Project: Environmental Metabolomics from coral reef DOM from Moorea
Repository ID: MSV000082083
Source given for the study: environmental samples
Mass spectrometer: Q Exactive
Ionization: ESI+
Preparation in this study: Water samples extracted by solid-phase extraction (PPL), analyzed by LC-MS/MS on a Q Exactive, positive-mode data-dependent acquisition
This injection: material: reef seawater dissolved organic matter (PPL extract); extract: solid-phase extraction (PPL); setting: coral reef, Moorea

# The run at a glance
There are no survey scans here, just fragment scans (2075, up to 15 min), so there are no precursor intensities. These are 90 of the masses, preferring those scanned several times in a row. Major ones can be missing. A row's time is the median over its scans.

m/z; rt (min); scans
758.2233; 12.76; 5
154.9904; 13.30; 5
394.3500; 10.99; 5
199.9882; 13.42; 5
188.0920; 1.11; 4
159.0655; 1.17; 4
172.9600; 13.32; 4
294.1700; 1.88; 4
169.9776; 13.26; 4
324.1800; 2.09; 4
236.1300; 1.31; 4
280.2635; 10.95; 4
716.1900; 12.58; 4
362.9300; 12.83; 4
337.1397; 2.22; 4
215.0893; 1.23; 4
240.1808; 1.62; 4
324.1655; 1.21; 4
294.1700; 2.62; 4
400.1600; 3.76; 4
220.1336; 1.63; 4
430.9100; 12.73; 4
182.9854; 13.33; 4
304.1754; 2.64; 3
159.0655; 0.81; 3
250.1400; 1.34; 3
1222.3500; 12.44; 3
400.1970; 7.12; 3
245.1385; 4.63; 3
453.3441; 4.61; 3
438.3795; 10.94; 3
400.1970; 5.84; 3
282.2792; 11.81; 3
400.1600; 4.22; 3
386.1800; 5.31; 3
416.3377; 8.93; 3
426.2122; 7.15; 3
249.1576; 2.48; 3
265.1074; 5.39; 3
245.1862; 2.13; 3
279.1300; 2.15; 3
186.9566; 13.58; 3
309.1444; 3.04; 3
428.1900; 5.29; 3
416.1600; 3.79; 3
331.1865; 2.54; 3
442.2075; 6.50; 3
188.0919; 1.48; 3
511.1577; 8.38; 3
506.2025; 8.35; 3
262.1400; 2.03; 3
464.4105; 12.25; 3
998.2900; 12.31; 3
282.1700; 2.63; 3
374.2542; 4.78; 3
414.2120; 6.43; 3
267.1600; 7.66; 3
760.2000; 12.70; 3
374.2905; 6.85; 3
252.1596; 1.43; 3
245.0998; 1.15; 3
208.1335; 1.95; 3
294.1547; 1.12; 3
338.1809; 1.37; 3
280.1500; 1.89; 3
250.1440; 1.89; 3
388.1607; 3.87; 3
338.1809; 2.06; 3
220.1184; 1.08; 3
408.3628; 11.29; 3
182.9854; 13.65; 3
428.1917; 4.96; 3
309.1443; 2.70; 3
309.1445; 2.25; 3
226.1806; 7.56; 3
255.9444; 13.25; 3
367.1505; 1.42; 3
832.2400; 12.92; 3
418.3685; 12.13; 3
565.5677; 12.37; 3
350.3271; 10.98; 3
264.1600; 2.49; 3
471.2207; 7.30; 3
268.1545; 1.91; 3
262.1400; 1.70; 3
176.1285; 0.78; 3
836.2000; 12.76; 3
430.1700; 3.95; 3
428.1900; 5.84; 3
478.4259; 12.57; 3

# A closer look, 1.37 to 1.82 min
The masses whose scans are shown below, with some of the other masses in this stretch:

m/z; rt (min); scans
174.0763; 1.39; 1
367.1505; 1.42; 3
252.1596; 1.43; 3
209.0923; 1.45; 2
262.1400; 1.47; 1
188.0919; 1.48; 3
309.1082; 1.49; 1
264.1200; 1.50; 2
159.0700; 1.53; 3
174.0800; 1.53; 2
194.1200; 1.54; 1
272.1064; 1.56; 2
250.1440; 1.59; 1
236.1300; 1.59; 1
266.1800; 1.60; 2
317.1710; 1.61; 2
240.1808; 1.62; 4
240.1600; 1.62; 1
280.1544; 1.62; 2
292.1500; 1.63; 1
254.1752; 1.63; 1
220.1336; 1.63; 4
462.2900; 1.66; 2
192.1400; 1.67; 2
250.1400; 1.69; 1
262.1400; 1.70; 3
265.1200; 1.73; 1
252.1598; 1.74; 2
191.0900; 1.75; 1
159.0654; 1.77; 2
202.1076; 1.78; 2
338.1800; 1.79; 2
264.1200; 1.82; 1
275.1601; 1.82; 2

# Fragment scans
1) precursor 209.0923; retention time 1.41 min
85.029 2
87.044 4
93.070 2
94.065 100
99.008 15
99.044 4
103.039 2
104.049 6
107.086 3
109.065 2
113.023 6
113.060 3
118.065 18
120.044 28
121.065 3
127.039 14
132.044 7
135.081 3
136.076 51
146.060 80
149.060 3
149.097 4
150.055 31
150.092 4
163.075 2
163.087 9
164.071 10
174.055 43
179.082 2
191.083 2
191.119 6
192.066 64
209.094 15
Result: Putatively Kynurenine (C10H12N2O3, [M+H]+): Nc1ccccc1C(=O)CC(N)C(=O)O. (Organooxygen compounds).
Fragment ions:
- 94.065 C6H8N+ (piece *c1ccccc1N)
- 99.008 C4H3O3+
- 104.049 C7H6N+
- 118.065 C8H8N+ loss of C2H5NO3
- 120.044 C7H6NO+ (piece *C(=O)c1ccccc1N)
- 132.044 C8H6NO+ loss of C2H7NO2
- 136.076 C8H10NO+ (piece *CC(=O)c1ccccc1N)
- 146.060 C9H8NO+ loss of CH5NO2
- 150.055 C8H8NO2+ loss of C2H5NO
- 163.087 C9H11N2O+ loss of CH2O2
- 164.071 C9H10NO2+ loss of CH3NO
- 174.055 C10H8NO2+ loss of H2O + NH3
- 192.066 C10H10NO3+ loss of NH3
- 209.094 C10H13N2O3+ precursor

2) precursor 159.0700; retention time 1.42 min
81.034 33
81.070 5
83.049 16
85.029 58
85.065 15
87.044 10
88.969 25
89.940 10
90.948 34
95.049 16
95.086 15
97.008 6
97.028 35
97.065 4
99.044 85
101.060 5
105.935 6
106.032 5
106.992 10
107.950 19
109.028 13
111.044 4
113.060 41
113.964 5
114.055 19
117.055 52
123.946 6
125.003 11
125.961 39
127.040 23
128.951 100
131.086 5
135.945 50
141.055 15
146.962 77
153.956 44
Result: Reads as inorganic or metal-containing ion. This scan alone may not settle the call. (p = 0.78)

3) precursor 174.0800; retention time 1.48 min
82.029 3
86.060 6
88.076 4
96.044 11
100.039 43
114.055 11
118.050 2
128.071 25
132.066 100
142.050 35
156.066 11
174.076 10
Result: No confident formula. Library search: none.

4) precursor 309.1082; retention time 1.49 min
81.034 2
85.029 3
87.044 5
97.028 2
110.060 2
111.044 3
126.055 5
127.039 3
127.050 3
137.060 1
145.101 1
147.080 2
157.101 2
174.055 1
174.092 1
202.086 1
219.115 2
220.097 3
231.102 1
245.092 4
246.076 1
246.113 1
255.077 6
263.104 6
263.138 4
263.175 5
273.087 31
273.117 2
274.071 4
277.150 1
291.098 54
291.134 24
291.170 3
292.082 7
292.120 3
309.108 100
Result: Likely formula C14H16N2O6 ([M+H]+, ion C14H17N2O6+). (p = 0.85).
Fragment ions:
- 85.029 C4H5O2+
- 87.044 C4H7O2+
- 111.044 C6H7O2+
- 126.055 C6H8NO2+
- 127.039 C6H7O3+
- 127.050 C5H7N2O2+
- 220.097 C12H14NO3+ loss of C2H3NO3
- 245.092 C13H13N2O3+ loss of CH2O2 + H2O
- 255.077 C14H11N2O3+ loss of 3 H2O
- 263.104 C13H15N2O4+ loss of CH2O2
- 273.087 C14H13N2O4+ loss of 2 H2O
- 274.071 C14H12NO5+ loss of H2O + NH3
- 291.098 C14H15N2O5+ loss of H2O
- 292.082 C14H14NO6+ loss of NH3
- 309.108 C14H17N2O6+ precursor

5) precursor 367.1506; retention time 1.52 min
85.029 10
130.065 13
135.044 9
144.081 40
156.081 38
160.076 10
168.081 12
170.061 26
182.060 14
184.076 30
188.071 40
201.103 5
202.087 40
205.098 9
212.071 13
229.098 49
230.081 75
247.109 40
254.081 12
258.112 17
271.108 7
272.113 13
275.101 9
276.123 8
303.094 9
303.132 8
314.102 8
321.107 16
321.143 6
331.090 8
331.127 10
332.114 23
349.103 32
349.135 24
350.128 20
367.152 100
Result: Neutral losses: H2O + NH3 to 332.114, C6H10O5 to 205.098. Ranked ion formulas (unconfirmed): C17H23N2O7+, score 0.83. The first would be C17H22N2O7 as [M+H]+. If C17H23N2O7+: assigned ions: 332.114 C17H18NO6+, 314.102 C17H16NO5+, 276.123 C15H18NO4+, 272.113 C12H18NO6+, 271.108 C15H15N2O3+, 258.112 C15H16NO3+, 254.081 C15H12NO3+, 230.081 C13H12NO3+, 229.098 C13H13N2O2+, 205.098 C11H13N2O2+, 202.087 C12H12NO2+, 201.103 C12H13N2O+, 188.071 C11H10NO2+, 184.076 C12H10NO+, 182.060 C12H8NO+, 170.061 C11H8NO+, 168.081 C12H10N+, 160.076 C10H10NO+, 156.081 C11H10N+, 144.081 C10H10N+, 135.044 C8H7O2+, 130.065 C9H8N+, 85.029 C4H5O2+. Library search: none.

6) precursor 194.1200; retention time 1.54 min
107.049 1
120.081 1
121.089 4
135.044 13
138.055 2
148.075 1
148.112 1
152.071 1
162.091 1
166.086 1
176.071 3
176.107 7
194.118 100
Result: Likely formula C11H15NO2 ([M+H]+, ion C11H16NO2+). (p = 0.84).
Fragment ions:
- 107.049 C7H7O+ loss of C4H9NO
- 120.081 C8H10N+ loss of C3H6O2
- 121.089 C8H11N+•
- 135.044 C8H7O2+ loss of C3H9N
- 138.055 C7H8NO2+ loss of C4H8
- 148.075 C9H10NO+ loss of C2H6O
- 148.112 C10H14N+ loss of CH2O2
- 152.071 C8H10NO2+ loss of C3H6
- 162.091 C10H12NO+ loss of CH4O
- 166.086 C9H12NO2+ loss of C2H4
- 176.107 C11H14NO+ loss of H2O
- 194.118 C11H16NO2+ precursor

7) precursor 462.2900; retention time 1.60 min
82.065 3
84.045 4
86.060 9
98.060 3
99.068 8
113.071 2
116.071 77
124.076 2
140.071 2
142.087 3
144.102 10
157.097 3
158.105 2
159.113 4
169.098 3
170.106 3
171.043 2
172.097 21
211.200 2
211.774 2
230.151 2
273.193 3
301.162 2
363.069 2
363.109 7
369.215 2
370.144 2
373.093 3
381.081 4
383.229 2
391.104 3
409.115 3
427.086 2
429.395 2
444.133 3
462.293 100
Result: Fragments with one fitting formula: 172.097 C8H14NO3+, 144.102 C7H14NO2+, 116.071 C5H10NO2+, 86.060 C4H8NO+. No confident formula. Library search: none.

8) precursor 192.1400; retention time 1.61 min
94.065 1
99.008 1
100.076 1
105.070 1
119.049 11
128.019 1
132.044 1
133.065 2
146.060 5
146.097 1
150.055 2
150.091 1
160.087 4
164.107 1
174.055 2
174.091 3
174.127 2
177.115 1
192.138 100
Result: [M+H]+ of C12H17NO; a weak lead is DEET, CCN(CC)C(=O)c1cccc(C)c1 or something close to it. (p = 0.60). Class: Benzene and substituted derivatives.
Fragment ions:
- 94.065 C6H8N+ loss of C6H10O
- 100.076 C5H10NO+ loss of C7H8
- 105.070 C8H9+ loss of C4H9NO
- 119.049 C8H7O+ loss of C4H11N
- 133.065 C9H9O+ loss of C3H9N
- 146.097 C10H12N+ loss of C2H6O
- 150.091 C9H12NO+ loss of C3H6
- 164.107 C10H14NO+ loss of C2H4
- 174.127 C12H16N+ loss of H2O
- 192.138 C12H18NO+ precursor
Chance of each structure for C12H17NO [M+H]+:
- DEET, CCN(CC)C(=O)c1cccc(C)c1, p=42%
- something else, p=58%

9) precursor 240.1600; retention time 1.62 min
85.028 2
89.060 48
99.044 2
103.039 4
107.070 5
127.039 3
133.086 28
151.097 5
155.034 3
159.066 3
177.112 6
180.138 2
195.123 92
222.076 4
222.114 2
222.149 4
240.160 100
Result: Tentative composition C13H22NO3+. This scan alone may not settle the call.

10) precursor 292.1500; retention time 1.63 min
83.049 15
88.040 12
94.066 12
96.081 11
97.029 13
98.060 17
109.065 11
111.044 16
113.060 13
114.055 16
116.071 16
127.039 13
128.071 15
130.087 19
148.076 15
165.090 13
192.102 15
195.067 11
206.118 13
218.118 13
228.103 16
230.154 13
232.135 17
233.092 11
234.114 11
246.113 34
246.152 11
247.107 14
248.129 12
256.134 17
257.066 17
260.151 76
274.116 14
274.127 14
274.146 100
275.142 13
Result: Fragments with one fitting formula: 130.087 C6H12NO2+, 128.071 C6H10NO2+, 127.039 C6H7O3+, 116.071 C5H10NO2+, 114.055 C5H8NO2+, 113.060 C6H9O2+, 111.044 C6H7O2+, 109.065 C7H9O+, 98.060 C5H8NO+, 97.029 C5H5O2+, 96.081 C6H10N+, 94.066 C6H8N+, 88.040 C3H6NO2+, 83.049 C5H7O+. No confident formula. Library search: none.

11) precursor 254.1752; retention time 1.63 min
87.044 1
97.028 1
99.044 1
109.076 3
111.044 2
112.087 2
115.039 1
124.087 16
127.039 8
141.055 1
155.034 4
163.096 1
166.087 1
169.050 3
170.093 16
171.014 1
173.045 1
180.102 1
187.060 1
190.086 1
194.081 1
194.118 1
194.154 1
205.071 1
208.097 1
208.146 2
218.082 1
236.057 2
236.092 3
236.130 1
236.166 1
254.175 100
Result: Tentative composition C14H24NO3+. This scan alone may not settle the call.

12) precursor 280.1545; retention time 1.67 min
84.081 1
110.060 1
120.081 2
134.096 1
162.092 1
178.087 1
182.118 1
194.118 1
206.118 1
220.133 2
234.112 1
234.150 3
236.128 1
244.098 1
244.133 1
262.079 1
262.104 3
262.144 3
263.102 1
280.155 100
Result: The ion is C15H22NO4+. (p = 0.99).
Fragment ions:
- 84.081 C5H10N+
- 110.060 C6H8NO+
- 120.081 C8H10N+
- 134.096 C9H12N+
- 162.092 C10H12NO+
- 178.087 C10H12NO2+
- 182.118 C10H16NO2+ loss of C5H6O2
- 194.118 C11H16NO2+ loss of C4H6O2
- 206.118 C12H16NO2+ loss of C3H6O2
- 220.133 C13H18NO2+ loss of C2H4O2
- 234.112 C13H16NO3+ loss of C2H6O
- 234.150 C14H20NO2+ loss of CH2O2
- 236.128 C13H18NO3+ loss of C2H4O
- 244.133 C15H18NO2+ loss of 2 H2O
- 262.144 C15H20NO3+ loss of H2O
- 280.155 C15H22NO4+ precursor

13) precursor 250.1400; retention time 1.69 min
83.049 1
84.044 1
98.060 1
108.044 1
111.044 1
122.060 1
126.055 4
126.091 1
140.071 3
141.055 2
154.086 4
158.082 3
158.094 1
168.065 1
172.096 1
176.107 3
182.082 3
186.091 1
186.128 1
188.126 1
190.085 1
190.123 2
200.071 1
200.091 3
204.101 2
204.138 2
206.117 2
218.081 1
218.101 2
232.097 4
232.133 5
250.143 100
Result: Fragments with one fitting formula: 158.082 C7H12NO3+, 154.086 C8H12NO2+, 141.055 C7H9O3+, 140.071 C7H10NO2+, 126.055 C6H8NO2+, 111.044 C6H7O2+, 98.060 C5H8NO+, 84.044 C4H6NO+, 83.049 C5H7O+. No confident formula. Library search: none.

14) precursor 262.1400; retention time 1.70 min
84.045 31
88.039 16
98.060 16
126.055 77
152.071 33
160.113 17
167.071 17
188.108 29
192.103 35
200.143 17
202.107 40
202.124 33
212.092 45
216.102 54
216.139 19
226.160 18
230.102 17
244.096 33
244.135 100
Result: Fragments with one fitting formula: 167.071 C9H11O3+, 152.071 C8H10NO2+, 126.055 C6H8NO2+, 98.060 C5H8NO+, 88.039 C3H6NO2+, 84.045 C4H6NO+. Often a marker: 84.045 (glutamate or glutamine fragment); isomers are possible. No confident formula. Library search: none.

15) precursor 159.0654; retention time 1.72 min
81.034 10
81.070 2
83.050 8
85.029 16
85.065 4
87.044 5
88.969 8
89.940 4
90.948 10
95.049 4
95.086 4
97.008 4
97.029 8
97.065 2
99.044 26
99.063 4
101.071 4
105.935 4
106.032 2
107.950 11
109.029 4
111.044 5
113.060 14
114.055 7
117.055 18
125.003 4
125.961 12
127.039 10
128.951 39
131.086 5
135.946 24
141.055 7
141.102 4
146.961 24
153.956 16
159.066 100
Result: The ion is C7H11O4+. May be an in-source fragment.

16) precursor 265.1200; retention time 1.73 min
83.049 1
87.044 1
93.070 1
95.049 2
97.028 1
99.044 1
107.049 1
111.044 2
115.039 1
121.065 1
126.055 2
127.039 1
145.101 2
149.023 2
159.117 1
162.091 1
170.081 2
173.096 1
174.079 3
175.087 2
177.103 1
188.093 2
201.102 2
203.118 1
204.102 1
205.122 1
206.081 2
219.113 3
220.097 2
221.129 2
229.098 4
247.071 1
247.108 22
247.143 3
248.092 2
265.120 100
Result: Neutral losses: NH3 to 248.092, H2O to 247.108, CO2 to 221.129. Fragments with one fitting formula: 170.081 C8H12NO3+, 145.101 C11H13+, 126.055 C6H8NO2+, 111.044 C6H7O2+, 95.049 C6H7O+. No confident formula. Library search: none.

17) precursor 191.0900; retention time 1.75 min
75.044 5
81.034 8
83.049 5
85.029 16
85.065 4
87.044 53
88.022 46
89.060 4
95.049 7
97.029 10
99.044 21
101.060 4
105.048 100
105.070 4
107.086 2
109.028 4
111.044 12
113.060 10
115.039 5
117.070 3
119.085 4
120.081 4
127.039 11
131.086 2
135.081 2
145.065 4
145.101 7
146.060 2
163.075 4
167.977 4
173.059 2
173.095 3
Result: Fragments with one fitting formula: 145.101 C11H13+, 115.039 C5H7O3+, 113.060 C6H9O2+, 99.044 C5H7O2+, 87.044 C4H7O2+, 85.029 C4H5O2+, 83.049 C5H7O+. No confident formula. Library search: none.

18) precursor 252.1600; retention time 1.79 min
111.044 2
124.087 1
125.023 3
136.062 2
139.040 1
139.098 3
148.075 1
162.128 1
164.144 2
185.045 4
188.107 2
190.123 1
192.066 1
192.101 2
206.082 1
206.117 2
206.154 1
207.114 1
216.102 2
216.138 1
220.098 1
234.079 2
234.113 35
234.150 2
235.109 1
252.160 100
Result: Tentative composition C14H22NO3+. This ion alone may not settle the call.

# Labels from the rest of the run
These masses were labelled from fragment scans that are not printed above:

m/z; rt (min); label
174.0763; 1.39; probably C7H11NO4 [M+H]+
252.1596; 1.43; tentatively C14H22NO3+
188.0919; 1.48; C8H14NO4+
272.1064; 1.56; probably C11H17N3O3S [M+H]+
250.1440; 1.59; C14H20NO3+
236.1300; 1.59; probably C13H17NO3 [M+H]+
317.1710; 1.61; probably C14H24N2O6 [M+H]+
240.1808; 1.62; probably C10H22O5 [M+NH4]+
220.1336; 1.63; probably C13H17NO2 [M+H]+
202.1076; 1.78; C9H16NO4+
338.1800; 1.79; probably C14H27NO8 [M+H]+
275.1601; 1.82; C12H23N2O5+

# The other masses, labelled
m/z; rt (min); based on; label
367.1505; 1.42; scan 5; unassigned
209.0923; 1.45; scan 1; putatively Kynurenine, C10H12N2O3 [M+H]+
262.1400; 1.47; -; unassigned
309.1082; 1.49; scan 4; probably C14H16N2O6 [M+H]+
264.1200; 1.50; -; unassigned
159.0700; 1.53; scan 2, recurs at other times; probably an inorganic or metal-containing ion (perhaps background, or a peak's tail)
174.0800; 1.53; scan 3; unassigned
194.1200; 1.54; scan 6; probably C11H15NO2 [M+H]+
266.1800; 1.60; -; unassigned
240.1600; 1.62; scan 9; tentatively C13H22NO3+
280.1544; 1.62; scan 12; C15H22NO4+
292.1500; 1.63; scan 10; unassigned
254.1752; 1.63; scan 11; tentatively C14H24NO3+
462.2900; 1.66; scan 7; unassigned
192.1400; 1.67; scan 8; tentatively DEET or an isomer, C12H17NO [M+H]+
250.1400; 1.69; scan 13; unassigned
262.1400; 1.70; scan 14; unassigned
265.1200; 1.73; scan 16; unassigned
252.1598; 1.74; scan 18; tentatively C14H22NO3+
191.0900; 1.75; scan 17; unassigned
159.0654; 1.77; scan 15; probably C7H11O4+
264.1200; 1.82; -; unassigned